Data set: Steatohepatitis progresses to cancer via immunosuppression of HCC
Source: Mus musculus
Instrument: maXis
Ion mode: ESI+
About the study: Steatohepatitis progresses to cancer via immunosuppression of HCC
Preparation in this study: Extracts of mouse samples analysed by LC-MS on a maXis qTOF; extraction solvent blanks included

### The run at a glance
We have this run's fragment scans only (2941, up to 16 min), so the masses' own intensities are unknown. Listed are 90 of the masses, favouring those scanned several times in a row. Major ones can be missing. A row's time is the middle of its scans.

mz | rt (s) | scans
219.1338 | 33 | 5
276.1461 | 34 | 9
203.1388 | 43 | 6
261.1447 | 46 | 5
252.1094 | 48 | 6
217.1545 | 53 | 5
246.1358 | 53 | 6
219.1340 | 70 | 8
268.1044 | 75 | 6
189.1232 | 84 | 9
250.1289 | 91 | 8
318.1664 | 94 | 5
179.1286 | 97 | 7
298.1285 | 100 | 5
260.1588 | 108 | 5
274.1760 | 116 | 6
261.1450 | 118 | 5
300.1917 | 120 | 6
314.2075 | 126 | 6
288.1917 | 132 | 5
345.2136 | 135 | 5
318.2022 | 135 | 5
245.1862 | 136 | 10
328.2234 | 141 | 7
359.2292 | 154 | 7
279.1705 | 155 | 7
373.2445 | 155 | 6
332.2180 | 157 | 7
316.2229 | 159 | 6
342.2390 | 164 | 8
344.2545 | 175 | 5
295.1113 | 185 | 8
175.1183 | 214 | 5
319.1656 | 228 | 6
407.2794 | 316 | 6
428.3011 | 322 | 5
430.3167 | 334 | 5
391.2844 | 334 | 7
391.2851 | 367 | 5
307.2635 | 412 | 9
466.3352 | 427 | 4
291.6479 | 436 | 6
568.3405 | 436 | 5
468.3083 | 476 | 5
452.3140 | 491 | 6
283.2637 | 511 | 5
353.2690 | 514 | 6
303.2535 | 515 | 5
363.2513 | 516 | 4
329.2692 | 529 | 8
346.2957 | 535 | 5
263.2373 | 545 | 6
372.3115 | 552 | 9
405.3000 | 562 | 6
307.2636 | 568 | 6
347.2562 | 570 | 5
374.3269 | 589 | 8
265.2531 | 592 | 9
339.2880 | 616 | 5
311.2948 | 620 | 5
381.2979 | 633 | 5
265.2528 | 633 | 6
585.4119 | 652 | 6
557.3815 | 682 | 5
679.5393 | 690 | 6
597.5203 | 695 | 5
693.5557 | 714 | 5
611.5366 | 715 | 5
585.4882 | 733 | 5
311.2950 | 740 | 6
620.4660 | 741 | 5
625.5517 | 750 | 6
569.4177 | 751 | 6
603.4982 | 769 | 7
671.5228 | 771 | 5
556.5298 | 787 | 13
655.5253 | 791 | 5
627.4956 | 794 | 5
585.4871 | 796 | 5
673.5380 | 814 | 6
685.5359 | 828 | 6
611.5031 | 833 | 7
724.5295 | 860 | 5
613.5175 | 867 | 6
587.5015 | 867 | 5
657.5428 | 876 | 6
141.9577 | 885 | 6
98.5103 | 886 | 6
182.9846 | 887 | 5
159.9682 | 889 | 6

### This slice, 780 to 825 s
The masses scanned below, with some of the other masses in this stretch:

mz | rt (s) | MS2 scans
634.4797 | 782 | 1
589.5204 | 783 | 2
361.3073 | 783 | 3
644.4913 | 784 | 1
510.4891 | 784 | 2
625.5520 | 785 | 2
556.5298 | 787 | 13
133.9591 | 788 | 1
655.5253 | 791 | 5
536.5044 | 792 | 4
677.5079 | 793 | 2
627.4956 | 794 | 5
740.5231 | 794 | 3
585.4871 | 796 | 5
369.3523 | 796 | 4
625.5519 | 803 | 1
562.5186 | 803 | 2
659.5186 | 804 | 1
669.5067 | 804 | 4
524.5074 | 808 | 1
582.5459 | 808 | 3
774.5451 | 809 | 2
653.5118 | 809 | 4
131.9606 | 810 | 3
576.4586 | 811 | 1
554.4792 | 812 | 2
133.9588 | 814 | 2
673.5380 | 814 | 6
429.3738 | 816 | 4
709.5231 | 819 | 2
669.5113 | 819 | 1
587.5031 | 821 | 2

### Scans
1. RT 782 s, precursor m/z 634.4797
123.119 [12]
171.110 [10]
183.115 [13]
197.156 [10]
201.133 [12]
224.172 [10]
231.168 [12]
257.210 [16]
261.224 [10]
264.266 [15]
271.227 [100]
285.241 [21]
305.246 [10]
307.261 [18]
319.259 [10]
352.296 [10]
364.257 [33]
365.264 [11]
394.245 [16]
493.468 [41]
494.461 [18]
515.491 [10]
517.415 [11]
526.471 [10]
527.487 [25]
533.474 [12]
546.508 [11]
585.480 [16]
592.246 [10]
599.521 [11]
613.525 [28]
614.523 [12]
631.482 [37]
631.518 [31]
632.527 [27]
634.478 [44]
Tentative composition C34H69NO7P+.

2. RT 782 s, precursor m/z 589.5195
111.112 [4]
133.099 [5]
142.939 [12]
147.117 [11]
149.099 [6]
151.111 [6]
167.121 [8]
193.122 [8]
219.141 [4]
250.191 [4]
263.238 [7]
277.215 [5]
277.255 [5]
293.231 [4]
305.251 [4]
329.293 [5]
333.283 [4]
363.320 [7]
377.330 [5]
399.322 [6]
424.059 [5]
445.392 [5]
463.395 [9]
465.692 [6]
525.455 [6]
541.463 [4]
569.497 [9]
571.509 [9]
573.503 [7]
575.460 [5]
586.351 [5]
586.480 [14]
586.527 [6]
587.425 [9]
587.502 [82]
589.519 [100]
Tentative composition C38H69O4+.

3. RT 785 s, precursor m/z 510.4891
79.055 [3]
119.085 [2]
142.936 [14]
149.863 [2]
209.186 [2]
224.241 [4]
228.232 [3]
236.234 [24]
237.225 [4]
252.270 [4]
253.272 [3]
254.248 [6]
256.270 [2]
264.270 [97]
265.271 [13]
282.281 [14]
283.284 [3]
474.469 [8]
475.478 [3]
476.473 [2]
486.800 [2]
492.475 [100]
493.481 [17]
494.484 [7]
Tentative composition C32H64NO3+. This scan alone may not settle the call.

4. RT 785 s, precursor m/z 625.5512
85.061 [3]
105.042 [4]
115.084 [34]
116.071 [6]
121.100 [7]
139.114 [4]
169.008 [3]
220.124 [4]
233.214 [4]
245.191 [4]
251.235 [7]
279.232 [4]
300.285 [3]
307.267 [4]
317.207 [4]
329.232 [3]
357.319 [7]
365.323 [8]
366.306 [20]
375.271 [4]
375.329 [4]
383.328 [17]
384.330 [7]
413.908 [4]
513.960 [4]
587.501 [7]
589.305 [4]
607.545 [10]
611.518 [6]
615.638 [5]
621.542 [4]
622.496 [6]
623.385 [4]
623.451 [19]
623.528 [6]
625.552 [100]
Likely formula C37H72N2O5 ([M+H]+, ion C37H73N2O5+).

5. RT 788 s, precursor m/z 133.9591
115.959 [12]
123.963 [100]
Reads as inorganic or metal-containing ion.

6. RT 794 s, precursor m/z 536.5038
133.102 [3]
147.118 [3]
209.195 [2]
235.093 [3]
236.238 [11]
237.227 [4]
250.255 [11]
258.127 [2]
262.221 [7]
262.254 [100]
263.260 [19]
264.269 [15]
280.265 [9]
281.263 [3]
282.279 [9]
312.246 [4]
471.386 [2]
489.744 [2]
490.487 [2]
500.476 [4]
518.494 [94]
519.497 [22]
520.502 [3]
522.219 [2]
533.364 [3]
Composition C34H66NO3+; not identified further. This scan alone may not settle the call.

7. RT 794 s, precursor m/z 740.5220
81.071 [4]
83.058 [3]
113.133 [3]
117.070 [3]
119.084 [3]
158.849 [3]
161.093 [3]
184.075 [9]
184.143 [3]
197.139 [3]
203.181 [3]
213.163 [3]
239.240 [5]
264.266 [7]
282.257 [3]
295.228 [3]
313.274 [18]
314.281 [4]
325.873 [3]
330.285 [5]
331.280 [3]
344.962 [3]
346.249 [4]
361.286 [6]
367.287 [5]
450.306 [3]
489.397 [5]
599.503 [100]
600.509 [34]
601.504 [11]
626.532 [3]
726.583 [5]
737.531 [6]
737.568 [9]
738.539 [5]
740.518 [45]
Composition C41H75NO8P+; not identified further. Likely class: Glycerophospholipids.
Peak formulas, by exact mass:
740.518 C41H75NO8P+ precursor
601.504 C38H67NO4+•
599.503 C39H67O4+
346.249 C18H37NO3P+
314.281 C22H36N+
313.274 C22H35N+•
184.075 C12H10NO+

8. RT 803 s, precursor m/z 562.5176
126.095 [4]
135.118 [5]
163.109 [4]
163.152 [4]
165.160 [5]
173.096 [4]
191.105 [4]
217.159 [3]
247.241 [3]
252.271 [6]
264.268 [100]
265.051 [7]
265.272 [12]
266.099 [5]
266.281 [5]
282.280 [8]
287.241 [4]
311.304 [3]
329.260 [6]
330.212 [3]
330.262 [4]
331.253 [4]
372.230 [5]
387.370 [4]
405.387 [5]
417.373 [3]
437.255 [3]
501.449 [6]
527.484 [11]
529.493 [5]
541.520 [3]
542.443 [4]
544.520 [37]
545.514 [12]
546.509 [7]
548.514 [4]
[M+H]+ of Cer 18:1;O2/18:2, C36H67NO3 (rule-based lipid annotation). Double-bond positions are not determined.
Peak formulas, by exact mass:
545.514 C36H67NO2+•
264.268 C18H34N+

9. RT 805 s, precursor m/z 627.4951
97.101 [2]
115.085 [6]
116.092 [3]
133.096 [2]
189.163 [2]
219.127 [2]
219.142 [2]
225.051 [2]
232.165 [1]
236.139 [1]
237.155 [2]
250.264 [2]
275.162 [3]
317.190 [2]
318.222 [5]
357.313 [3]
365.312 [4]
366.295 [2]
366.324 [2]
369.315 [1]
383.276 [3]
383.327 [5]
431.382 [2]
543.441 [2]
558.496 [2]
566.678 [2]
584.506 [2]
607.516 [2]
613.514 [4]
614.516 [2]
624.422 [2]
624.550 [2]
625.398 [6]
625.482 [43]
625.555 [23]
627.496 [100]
Tentative composition C40H67O5+. This scan alone may not settle the call.

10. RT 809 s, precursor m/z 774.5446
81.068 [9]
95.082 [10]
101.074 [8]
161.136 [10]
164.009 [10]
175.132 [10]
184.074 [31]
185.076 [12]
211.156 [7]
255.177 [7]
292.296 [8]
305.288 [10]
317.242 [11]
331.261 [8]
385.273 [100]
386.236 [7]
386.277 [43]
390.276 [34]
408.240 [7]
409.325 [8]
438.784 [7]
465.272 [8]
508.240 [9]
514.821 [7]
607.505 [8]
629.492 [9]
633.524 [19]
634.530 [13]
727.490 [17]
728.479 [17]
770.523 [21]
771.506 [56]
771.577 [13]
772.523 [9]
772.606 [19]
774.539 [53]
Composition C45H77NO7P+; not identified further.

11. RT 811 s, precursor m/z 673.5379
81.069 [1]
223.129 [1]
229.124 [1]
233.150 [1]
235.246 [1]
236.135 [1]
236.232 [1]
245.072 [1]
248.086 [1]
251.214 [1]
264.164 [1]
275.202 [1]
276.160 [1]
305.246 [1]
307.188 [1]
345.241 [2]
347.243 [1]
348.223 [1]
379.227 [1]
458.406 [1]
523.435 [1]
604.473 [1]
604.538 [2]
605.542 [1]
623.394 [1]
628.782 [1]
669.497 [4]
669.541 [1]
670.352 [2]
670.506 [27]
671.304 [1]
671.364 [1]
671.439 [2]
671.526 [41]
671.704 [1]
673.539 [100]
Tentative composition C42H73O6+. This scan alone may not settle the call.

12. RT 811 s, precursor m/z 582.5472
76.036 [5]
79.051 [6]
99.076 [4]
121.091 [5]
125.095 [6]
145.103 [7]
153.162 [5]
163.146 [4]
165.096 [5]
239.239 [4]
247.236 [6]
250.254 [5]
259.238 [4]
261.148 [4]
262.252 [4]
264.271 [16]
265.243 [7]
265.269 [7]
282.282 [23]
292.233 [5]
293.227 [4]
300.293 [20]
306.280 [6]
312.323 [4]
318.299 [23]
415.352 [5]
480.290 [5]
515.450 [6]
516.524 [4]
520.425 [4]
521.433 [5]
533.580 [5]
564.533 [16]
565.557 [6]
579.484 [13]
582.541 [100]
Tentative composition C36H72NO4+.

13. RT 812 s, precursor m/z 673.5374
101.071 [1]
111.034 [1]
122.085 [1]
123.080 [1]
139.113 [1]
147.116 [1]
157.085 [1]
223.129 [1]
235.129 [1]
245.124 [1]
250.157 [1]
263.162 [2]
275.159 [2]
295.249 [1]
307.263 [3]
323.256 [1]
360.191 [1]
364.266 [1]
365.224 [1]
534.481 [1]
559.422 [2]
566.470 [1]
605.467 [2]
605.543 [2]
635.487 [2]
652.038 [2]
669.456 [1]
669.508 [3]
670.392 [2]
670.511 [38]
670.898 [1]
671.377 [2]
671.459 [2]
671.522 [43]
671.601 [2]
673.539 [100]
Tentative composition C42H73O6+. This scan alone may not settle the call.

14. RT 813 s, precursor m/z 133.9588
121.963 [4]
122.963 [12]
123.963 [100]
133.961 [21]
Reads as inorganic or metal-containing ion.

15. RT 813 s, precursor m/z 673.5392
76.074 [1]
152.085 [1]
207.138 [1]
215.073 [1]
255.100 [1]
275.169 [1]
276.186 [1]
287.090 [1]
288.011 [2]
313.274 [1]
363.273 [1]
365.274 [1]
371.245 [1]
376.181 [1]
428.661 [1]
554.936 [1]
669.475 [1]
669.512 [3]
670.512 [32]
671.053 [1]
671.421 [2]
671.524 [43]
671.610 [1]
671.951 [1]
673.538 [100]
Tentative composition C42H73O6+.

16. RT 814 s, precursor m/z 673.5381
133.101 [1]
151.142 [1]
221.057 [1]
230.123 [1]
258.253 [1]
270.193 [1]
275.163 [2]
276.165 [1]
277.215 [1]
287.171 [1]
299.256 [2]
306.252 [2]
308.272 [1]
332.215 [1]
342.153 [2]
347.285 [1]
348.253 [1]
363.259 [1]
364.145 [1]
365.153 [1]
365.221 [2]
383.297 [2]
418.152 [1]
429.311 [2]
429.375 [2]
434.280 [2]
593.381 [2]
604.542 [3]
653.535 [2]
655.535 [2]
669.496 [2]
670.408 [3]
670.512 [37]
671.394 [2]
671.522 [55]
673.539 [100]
Tentative composition C42H73O6+. This scan alone may not settle the call.

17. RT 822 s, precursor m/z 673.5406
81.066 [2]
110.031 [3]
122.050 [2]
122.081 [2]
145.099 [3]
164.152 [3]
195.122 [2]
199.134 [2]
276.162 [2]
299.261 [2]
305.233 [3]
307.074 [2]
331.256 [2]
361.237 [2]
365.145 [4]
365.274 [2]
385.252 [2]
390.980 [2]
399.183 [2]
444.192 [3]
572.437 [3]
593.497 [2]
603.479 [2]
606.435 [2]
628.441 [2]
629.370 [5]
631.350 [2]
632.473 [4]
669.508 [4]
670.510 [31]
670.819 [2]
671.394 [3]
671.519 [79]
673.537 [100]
Tentative composition C42H73O6+. This scan alone may not settle the call.

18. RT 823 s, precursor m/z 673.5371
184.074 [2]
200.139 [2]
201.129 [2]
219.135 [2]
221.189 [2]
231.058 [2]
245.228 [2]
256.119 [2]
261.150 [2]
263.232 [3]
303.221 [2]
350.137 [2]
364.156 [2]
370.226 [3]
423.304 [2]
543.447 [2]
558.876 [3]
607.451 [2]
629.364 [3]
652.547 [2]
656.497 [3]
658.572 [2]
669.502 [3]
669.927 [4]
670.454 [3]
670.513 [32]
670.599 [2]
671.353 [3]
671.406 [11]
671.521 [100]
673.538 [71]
Tentative composition C42H73O6+. This scan alone may not settle the call.

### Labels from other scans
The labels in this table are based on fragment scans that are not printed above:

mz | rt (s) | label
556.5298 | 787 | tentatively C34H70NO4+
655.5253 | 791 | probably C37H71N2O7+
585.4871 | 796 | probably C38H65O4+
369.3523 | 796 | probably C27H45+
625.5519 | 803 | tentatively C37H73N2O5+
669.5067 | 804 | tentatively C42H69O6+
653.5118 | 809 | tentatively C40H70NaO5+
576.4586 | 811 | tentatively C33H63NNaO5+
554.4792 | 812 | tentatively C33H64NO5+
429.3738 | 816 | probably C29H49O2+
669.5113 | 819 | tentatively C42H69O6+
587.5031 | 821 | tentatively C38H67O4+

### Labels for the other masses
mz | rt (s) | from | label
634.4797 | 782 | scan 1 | tentatively C34H69NO7P+
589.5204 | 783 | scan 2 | tentatively C38H69O4+
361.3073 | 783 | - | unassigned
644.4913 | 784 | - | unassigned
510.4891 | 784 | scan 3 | tentatively C32H64NO3+
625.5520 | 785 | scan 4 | probably C37H72N2O5 [M+H]+
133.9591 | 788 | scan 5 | probably an inorganic or metal-containing ion
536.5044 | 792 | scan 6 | probably C34H66NO3+
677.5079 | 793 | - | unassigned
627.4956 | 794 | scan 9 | tentatively C40H67O5+
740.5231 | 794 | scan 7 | C41H75NO8P+
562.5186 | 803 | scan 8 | Cer 18:1;O2/18:2, C36H67NO3 [M+H]+
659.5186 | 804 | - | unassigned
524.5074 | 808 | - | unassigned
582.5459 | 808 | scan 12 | tentatively C36H72NO4+
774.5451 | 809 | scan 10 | probably C45H77NO7P+
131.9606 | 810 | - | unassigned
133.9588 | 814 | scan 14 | probably an inorganic or metal-containing ion
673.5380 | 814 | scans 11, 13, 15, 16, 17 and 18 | tentatively C42H73O6+
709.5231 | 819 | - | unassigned